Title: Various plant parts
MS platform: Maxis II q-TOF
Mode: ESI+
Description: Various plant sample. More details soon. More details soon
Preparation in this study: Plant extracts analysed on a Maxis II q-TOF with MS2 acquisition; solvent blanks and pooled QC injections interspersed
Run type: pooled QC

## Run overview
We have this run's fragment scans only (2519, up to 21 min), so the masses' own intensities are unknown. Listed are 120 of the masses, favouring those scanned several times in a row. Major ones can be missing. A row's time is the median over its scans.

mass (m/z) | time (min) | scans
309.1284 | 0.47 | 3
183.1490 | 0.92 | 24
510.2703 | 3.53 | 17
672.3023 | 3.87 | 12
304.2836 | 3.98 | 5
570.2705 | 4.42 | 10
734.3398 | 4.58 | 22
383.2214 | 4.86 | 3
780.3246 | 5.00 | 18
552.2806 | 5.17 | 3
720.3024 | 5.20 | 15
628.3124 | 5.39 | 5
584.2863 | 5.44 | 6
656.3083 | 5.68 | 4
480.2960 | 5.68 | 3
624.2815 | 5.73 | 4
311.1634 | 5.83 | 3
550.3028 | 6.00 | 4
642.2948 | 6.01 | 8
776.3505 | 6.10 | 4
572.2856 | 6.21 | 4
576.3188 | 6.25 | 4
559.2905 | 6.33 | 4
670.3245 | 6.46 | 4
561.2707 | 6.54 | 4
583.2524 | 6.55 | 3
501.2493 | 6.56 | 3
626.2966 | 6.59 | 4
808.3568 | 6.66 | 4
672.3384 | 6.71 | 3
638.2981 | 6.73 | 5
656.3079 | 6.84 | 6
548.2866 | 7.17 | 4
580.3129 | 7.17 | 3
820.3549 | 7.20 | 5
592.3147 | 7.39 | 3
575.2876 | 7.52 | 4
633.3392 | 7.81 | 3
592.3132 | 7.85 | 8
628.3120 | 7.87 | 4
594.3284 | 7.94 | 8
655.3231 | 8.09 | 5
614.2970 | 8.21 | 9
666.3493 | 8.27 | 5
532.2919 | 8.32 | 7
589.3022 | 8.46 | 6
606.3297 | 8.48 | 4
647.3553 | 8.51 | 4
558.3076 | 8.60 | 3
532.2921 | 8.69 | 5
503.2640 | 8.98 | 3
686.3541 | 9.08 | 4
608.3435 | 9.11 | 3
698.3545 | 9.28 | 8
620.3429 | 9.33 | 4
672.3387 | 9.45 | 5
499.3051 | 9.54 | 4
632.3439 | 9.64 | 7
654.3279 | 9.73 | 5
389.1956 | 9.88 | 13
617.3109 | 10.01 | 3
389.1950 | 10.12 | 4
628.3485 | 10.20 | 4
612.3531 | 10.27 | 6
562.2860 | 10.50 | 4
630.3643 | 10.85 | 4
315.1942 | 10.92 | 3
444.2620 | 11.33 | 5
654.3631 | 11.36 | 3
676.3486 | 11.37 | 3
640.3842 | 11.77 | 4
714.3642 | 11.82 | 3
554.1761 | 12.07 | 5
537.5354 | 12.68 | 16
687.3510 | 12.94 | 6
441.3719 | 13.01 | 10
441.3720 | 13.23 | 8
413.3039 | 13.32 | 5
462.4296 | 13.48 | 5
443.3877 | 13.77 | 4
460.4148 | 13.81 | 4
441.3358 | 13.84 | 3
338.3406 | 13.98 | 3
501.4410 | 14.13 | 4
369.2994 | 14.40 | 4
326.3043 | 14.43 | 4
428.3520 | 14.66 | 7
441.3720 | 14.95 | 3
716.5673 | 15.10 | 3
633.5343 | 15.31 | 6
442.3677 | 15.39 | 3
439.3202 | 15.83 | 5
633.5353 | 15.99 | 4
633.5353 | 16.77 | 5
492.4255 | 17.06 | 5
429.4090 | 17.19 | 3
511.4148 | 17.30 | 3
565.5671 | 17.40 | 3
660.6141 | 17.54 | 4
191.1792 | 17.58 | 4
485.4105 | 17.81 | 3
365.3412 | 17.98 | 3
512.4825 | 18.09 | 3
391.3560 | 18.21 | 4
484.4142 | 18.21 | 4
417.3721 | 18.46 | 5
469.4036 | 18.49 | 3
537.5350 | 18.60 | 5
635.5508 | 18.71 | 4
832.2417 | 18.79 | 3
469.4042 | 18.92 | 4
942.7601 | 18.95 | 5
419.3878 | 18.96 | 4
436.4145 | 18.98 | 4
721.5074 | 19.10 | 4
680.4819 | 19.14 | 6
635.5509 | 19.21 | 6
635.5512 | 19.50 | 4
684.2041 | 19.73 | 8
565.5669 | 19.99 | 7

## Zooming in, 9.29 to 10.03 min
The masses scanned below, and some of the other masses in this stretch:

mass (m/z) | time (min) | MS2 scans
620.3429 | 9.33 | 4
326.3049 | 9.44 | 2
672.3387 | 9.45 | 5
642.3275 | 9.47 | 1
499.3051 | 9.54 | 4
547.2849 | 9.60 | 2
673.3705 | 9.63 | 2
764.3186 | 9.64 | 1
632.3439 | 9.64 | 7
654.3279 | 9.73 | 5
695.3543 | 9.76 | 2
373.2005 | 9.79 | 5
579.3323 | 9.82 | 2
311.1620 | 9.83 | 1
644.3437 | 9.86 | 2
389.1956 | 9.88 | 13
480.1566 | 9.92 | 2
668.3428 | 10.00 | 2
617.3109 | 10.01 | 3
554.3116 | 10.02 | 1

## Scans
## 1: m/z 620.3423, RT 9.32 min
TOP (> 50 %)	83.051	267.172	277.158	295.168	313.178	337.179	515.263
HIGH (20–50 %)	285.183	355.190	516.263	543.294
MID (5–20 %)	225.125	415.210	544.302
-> Composition C33H50NO10+; not identified further. Likely class: Prenol lipids.
Fragment ions: 83.051 C5H7O+; 225.125 C16H17O+; 267.172 C19H23O+; 277.158 C20H21O+; 285.183 C19H25O2+; 295.168 C20H23O2+; 313.178 C20H25O3+; 337.179 C22H25O3+; 355.190 C22H27O4+; 415.210 C24H31O6+; 515.263 C29H39O8+; 516.263 C28H38NO8+; 543.294 C31H43O8+ (loss of C2H7NO2)

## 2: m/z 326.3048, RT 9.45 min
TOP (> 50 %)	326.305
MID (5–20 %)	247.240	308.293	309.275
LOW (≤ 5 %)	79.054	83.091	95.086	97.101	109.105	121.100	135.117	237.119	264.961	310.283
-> Composition C20H40NO2+; not identified further.
Fragment ions: 79.054 C6H7+; 95.086 C7H11+; 97.101 C7H13+; 121.100 C9H13+; 135.117 C10H15+; 247.240 C18H31+; 308.293 C20H38NO+ (loss of H2O); 309.275 C20H37O2+ (loss of NH3); 326.305 precursor

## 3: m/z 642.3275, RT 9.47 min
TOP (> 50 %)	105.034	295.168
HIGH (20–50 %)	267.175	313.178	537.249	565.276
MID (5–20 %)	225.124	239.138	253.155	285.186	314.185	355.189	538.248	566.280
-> Ion C35H48NO10+, likely [M+NH4]+ of C35H44O10; structure open.
Fragment ions: 105.034 C7H5O+; 253.155 C18H21O+; 267.175 C19H23O+; 285.186 C19H25O2+; 295.168 C20H23O2+; 313.178 C20H25O3+; 355.189 C22H27O4+; 537.249 C31H37O8+; 538.248 C30H36NO8+; 565.276 C33H41O8+ (loss of C2H7NO2)

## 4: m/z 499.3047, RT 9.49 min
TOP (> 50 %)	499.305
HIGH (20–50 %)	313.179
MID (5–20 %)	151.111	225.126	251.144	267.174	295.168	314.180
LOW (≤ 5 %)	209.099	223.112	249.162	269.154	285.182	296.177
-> Tentative composition C30H43O6+. This ion alone may not settle the call.
Fragment ions: 151.111 C10H15O+; 209.099 C8H17O6+; 223.112 C16H15O+; 225.126 C16H17O+; 249.162 C19H21+; 251.144 C18H19O+; 267.174 C19H23O+; 269.154 C18H21O2+; 285.182 C19H25O2+; 295.168 C20H23O2+; 313.179 C20H25O3+; 499.305 precursor

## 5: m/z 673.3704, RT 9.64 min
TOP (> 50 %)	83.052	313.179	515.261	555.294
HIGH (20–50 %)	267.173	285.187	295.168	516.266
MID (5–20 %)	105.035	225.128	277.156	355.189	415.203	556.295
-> Composition C36H53N2O10+; not identified further. This ion alone may not settle the call.
Fragment ions: 105.035 C7H5O+; 225.128 C16H17O+; 267.173 C19H23O+; 285.187 C19H25O2+; 313.179 C20H25O3+; 415.203 C19H31N2O8+

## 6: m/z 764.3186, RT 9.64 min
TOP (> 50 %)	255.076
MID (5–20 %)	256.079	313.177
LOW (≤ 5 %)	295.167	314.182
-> Tentative composition C43H46N3O10+.
Fragment ions: 255.076 C14H11N2O3+

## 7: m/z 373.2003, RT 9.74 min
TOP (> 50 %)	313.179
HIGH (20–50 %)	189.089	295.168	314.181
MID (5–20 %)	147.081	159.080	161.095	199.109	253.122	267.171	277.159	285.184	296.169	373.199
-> Composition C22H29O5+; not identified further.
Fragment ions: 147.081 C10H11O+; 159.080 C11H11O+; 161.095 C11H13O+; 189.089 C12H13O2+; 199.109 C14H15O+; 253.122 C17H17O2+; 267.171 C19H23O+; 277.159 C20H21O+; 285.184 C19H25O2+ (loss of C3H4O3); 295.168 C20H23O2+ (loss of C2H6O3); 313.179 C20H25O3+ (loss of C2H4O2); 373.199 precursor

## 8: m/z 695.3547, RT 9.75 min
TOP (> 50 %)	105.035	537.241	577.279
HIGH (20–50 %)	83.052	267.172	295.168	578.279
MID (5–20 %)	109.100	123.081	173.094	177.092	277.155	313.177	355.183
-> Composition C38H51N2O10+; not identified further. This ion alone may not settle the call.
Fragment ions: 105.035 C7H5O+; 109.100 C8H13+; 123.081 C8H11O+; 173.094 C12H13O+; 177.092 C11H13O2+; 295.168 C20H23O2+; 578.279 C33H40NO8+

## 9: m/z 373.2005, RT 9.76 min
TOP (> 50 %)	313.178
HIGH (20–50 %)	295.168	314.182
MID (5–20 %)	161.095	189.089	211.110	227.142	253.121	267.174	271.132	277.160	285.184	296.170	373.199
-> Composition C22H29O5+; not identified further.
Fragment ions: 161.095 C11H13O+; 189.089 C12H13O2+; 211.110 C15H15O+; 227.142 C16H19O+; 253.121 C17H17O2+; 267.174 C19H23O+; 271.132 C17H19O3+; 277.160 C20H21O+; 285.184 C19H25O2+ (loss of C3H4O3); 295.168 C20H23O2+ (loss of C2H6O3); 313.178 C20H25O3+ (loss of C2H4O2); 373.199 precursor

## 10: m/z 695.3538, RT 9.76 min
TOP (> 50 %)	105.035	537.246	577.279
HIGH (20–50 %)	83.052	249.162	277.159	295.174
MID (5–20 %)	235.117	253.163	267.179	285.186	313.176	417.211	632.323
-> Composition C38H51N2O10+; not identified further. This ion alone may not settle the call.
Fragment ions: 105.035 C7H5O+; 235.117 C10H19O6+; 249.162 C19H21+; 253.163 C11H25O6+; 267.179 C12H27O6+; 277.159 C20H21O+; 285.186 C19H25O2+; 295.174 C13H27O7+; 417.211 C20H33O9+; 632.323 C37H46NO8+ (loss of CH5NO2)

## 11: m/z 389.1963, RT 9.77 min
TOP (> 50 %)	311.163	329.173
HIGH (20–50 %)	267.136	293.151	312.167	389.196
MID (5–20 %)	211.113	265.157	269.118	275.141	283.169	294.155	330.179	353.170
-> Ion C22H29O6+, likely [M+H]+ of C22H28O6; structure open. Likely class: Prenol lipids.
Fragment ions: 211.113 C15H15O+; 265.157 C19H21O+; 267.136 C18H19O2+; 269.118 C17H17O3+; 275.141 C20H19O+; 283.169 C19H23O2+; 293.151 C20H21O2+; 311.163 C20H23O3+ (loss of C2H6O3); 329.173 C20H25O4+ (loss of C2H4O2); 389.196 precursor

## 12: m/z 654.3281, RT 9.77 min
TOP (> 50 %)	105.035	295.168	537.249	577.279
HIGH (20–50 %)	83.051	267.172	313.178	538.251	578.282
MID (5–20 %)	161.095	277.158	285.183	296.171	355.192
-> Ion C36H48NO10+, likely [M+NH4]+ of C36H44O10; structure open. Likely class: Prenol lipids.
Fragment ions: 83.051 C5H7O+; 105.035 C7H5O+; 161.095 C11H13O+; 267.172 C19H23O+; 277.158 C20H21O+; 285.183 C19H25O2+; 295.168 C20H23O2+; 313.178 C20H25O3+; 537.249 C31H37O8+; 577.279 C34H41O8+ (loss of C2H7NO2)

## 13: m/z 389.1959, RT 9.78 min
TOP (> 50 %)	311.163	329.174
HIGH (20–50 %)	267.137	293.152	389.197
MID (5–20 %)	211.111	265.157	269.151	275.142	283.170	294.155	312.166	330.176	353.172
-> Ion C22H29O6+, likely [M+H]+ of C22H28O6; structure open. Likely class: Prenol lipids.
Fragment ions: 211.111 C15H15O+; 265.157 C19H21O+; 267.137 C18H19O2+; 269.151 C18H21O2+; 275.142 C20H19O+; 283.170 C19H23O2+; 293.152 C20H21O2+; 311.163 C20H23O3+ (loss of C2H6O3); 329.174 C20H25O4+ (loss of C2H4O2); 353.172 C22H25O4+ (loss of 2 H2O); 389.197 precursor

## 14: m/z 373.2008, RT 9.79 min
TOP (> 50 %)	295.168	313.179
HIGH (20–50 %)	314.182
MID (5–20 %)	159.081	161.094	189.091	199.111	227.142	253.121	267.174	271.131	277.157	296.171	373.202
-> Composition C22H29O5+; not identified further.
Fragment ions: 159.081 C11H11O+; 161.094 C11H13O+; 189.091 C12H13O2+; 199.111 C14H15O+; 227.142 C16H19O+; 253.121 C17H17O2+; 267.174 C19H23O+; 271.131 C17H19O3+; 277.157 C20H21O+; 295.168 C20H23O2+ (loss of C2H6O3); 313.179 C20H25O3+ (loss of C2H4O2); 373.202 precursor

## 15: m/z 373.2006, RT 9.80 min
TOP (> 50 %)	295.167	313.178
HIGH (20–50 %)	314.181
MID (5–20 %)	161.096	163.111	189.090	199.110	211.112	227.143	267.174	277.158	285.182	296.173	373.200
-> Composition C22H29O5+; not identified further.
Fragment ions: 161.096 C11H13O+; 163.111 C11H15O+; 189.090 C12H13O2+; 199.110 C14H15O+; 211.112 C15H15O+; 227.143 C16H19O+; 267.174 C19H23O+; 277.158 C20H21O+; 285.182 C19H25O2+ (loss of C3H4O3); 295.167 C20H23O2+ (loss of C2H6O3); 313.178 C20H25O3+ (loss of C2H4O2); 373.200 precursor

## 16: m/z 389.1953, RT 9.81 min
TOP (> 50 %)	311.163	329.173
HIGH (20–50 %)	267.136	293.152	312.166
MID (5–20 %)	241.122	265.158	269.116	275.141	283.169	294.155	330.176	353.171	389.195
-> Ion C22H29O6+, likely [M+H]+ of C22H28O6; structure open. Likely class: Prenol lipids.
Fragment ions: 241.122 C16H17O2+; 265.158 C19H21O+; 267.136 C18H19O2+; 269.116 C17H17O3+; 275.141 C20H19O+; 283.169 C19H23O2+; 293.152 C20H21O2+; 311.163 C20H23O3+ (loss of C2H6O3); 329.173 C20H25O4+ (loss of C2H4O2); 353.171 C22H25O4+ (loss of 2 H2O); 389.195 precursor

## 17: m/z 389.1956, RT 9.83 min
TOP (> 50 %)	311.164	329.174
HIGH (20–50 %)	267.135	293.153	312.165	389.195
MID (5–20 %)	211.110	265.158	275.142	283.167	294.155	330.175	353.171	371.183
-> Ion C22H29O6+, likely [M+H]+ of C22H28O6; structure open. Likely class: Prenol lipids.
Fragment ions: 211.110 C15H15O+; 265.158 C19H21O+; 267.135 C18H19O2+; 275.142 C20H19O+; 283.167 C19H23O2+; 293.153 C20H21O2+; 311.164 C20H23O3+ (loss of C2H6O3); 329.174 C20H25O4+ (loss of C2H4O2); 353.171 C22H25O4+ (loss of 2 H2O); 371.183 C22H27O5+ (loss of H2O); 389.195 precursor

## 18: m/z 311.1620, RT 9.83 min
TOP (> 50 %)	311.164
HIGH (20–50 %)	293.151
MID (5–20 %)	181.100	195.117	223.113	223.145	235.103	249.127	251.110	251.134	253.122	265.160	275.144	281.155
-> Tentative composition C20H23O3+.
Fragment ions: 181.100 C14H13+; 195.117 C15H15+; 223.113 C16H15O+ (loss of C4H8O2); 249.127 C18H17O+ (loss of C2H6O2); 253.122 C17H17O2+ (loss of C3H6O); 265.160 C19H21O+ (loss of CH2O2); 275.144 C20H19O+ (loss of 2 H2O); 281.155 C19H21O2+ (loss of CH2O); 293.151 C20H21O2+ (loss of H2O); 311.164 precursor

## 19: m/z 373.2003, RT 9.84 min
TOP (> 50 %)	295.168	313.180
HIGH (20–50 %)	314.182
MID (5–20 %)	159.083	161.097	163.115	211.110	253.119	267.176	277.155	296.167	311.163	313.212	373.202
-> Composition C22H29O5+; not identified further.
Fragment ions: 161.097 C11H13O+; 211.110 C15H15O+; 253.119 C17H17O2+; 267.176 C19H23O+; 277.155 C20H21O+; 295.168 C20H23O2+ (loss of C2H6O3); 311.163 C20H23O3+ (loss of C2H6O2); 313.180 C20H25O3+ (loss of C2H4O2); 373.202 precursor

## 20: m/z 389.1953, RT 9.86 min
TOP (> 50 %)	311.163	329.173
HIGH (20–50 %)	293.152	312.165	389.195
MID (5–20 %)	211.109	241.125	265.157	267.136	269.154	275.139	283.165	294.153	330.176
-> Ion C22H29O6+, likely [M+H]+ of C22H28O6; structure open. Likely class: Prenol lipids.
Fragment ions: 265.157 C19H21O+; 267.136 C18H19O2+; 269.154 C18H21O2+; 293.152 C20H21O2+; 311.163 C20H23O3+ (loss of C2H6O3); 329.173 C20H25O4+ (loss of C2H4O2); 389.195 precursor

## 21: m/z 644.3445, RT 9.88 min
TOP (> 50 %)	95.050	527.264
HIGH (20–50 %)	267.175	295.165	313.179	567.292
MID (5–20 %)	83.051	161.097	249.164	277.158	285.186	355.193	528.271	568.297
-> Ion C35H50NO10+, likely [M+NH4]+ of C35H46O10; structure open.
Fragment ions: 83.051 C5H7O+; 95.050 C6H7O+; 161.097 C11H13O+; 249.164 C19H21+; 267.175 C19H23O+; 277.158 C20H21O+; 285.186 C19H25O2+; 295.165 C20H23O2+; 313.179 C20H25O3+; 527.264 C30H39O8+; 528.271 C33H38NO5+; 567.292 C33H43O8+ (loss of C2H7NO2)

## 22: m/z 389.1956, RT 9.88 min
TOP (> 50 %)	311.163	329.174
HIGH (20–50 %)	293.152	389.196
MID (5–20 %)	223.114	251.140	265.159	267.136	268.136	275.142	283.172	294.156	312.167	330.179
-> Ion C22H29O6+, likely [M+H]+ of C22H28O6; structure open. Likely class: Prenol lipids.
Fragment ions: 223.114 C16H15O+; 251.140 C18H19O+; 265.159 C19H21O+; 267.136 C18H19O2+; 275.142 C20H19O+; 283.172 C19H23O2+; 293.152 C20H21O2+; 311.163 C20H23O3+ (loss of C2H6O3); 329.174 C20H25O4+ (loss of C2H4O2); 389.196 precursor

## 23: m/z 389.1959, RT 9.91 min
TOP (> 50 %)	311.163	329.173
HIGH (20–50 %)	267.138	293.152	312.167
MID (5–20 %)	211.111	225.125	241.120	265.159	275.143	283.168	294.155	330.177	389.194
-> Ion C22H29O6+, likely [M+H]+ of C22H28O6; structure open. Likely class: Prenol lipids.
Fragment ions: 211.111 C15H15O+; 225.125 C16H17O+; 241.120 C16H17O2+; 265.159 C19H21O+; 267.138 C18H19O2+; 275.143 C20H19O+; 283.168 C19H23O2+; 293.152 C20H21O2+; 311.163 C20H23O3+ (loss of C2H6O3); 329.173 C20H25O4+ (loss of C2H4O2); 389.194 precursor

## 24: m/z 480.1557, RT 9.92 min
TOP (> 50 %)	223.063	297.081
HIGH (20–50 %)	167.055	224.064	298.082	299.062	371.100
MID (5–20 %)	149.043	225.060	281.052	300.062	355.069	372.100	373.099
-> Likely siloxane background ion.

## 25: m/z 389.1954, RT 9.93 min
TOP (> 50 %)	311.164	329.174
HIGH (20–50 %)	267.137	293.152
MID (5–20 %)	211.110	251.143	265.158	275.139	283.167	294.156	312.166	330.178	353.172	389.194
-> Ion C22H29O6+, likely [M+H]+ of C22H28O6; structure open. Likely class: Prenol lipids.
Fragment ions: 211.110 C15H15O+; 251.143 C18H19O+; 265.158 C19H21O+; 267.137 C18H19O2+; 283.167 C19H23O2+; 293.152 C20H21O2+; 311.164 C20H23O3+ (loss of C2H6O3); 329.174 C20H25O4+ (loss of C2H4O2); 353.172 C22H25O4+ (loss of 2 H2O); 389.194 precursor

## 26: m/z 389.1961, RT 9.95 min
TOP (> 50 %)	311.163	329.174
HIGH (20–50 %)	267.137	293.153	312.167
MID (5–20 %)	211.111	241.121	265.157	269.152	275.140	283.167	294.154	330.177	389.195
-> Ion C22H29O6+, likely [M+H]+ of C22H28O6; structure open. Likely class: Prenol lipids.
Fragment ions: 211.111 C15H15O+; 241.121 C16H17O2+; 265.157 C19H21O+; 267.137 C18H19O2+; 269.152 C18H21O2+; 275.140 C20H19O+; 283.167 C19H23O2+; 293.153 C20H21O2+; 311.163 C20H23O3+ (loss of C2H6O3); 329.174 C20H25O4+ (loss of C2H4O2); 389.195 precursor

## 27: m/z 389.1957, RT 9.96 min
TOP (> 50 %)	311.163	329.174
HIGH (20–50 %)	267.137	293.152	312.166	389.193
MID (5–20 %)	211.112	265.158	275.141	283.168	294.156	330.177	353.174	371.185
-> Ion C22H29O6+, likely [M+H]+ of C22H28O6; structure open. Likely class: Prenol lipids.
Fragment ions: 211.112 C15H15O+; 265.158 C19H21O+; 267.137 C18H19O2+; 275.141 C20H19O+; 283.168 C19H23O2+; 293.152 C20H21O2+; 311.163 C20H23O3+ (loss of C2H6O3); 329.174 C20H25O4+ (loss of C2H4O2); 353.174 C22H25O4+ (loss of 2 H2O); 371.185 C22H27O5+ (loss of H2O); 389.193 precursor

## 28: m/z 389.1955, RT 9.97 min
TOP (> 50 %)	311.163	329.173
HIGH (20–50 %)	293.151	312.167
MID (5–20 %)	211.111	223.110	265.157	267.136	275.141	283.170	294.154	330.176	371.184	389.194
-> Ion C22H29O6+, likely [M+H]+ of C22H28O6; structure open. Likely class: Prenol lipids.
Fragment ions: 211.111 C15H15O+; 223.110 C16H15O+; 265.157 C19H21O+; 267.136 C18H19O2+; 275.141 C20H19O+; 283.170 C19H23O2+; 293.151 C20H21O2+; 311.163 C20H23O3+ (loss of C2H6O3); 329.173 C20H25O4+ (loss of C2H4O2); 371.184 C22H27O5+ (loss of H2O); 389.194 precursor

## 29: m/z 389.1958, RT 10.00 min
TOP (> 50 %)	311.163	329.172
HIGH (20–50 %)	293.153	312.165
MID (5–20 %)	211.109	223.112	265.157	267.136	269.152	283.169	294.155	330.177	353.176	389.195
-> Ion C22H29O6+, likely [M+H]+ of C22H28O6; structure open. Likely class: Prenol lipids.
Fragment ions: 211.109 C15H15O+; 223.112 C16H15O+; 265.157 C19H21O+; 267.136 C18H19O2+; 269.152 C18H21O2+; 283.169 C19H23O2+; 293.153 C20H21O2+; 311.163 C20H23O3+ (loss of C2H6O3); 329.172 C20H25O4+ (loss of C2H4O2); 353.176 C22H25O4+ (loss of 2 H2O); 389.195 precursor

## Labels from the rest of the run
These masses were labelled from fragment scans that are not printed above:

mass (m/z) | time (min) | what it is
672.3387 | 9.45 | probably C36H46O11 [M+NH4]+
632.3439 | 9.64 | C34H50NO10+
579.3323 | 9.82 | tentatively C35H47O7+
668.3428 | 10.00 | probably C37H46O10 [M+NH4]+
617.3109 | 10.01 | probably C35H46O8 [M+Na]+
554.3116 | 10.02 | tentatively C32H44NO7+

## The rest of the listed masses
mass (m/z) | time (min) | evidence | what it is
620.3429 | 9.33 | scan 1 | C33H50NO10+
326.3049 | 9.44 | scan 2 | C20H40NO2+
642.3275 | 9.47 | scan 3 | probably C35H44O10 [M+NH4]+
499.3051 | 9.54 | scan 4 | tentatively C30H43O6+
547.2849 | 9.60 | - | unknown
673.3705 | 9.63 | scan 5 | probably C36H53N2O10+
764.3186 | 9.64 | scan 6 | tentatively C43H46N3O10+
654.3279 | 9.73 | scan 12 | probably C36H44O10 [M+NH4]+
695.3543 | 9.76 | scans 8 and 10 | probably C38H51N2O10+
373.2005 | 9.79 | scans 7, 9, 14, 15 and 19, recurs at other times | C22H29O5+ (perhaps background, or a peak's tail)
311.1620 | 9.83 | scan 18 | tentatively C20H23O3+
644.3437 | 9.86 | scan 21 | probably C35H46O10 [M+NH4]+
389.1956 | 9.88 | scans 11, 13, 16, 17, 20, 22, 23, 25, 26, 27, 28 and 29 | probably C22H28O6 [M+H]+
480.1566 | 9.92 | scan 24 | probably a siloxane background ion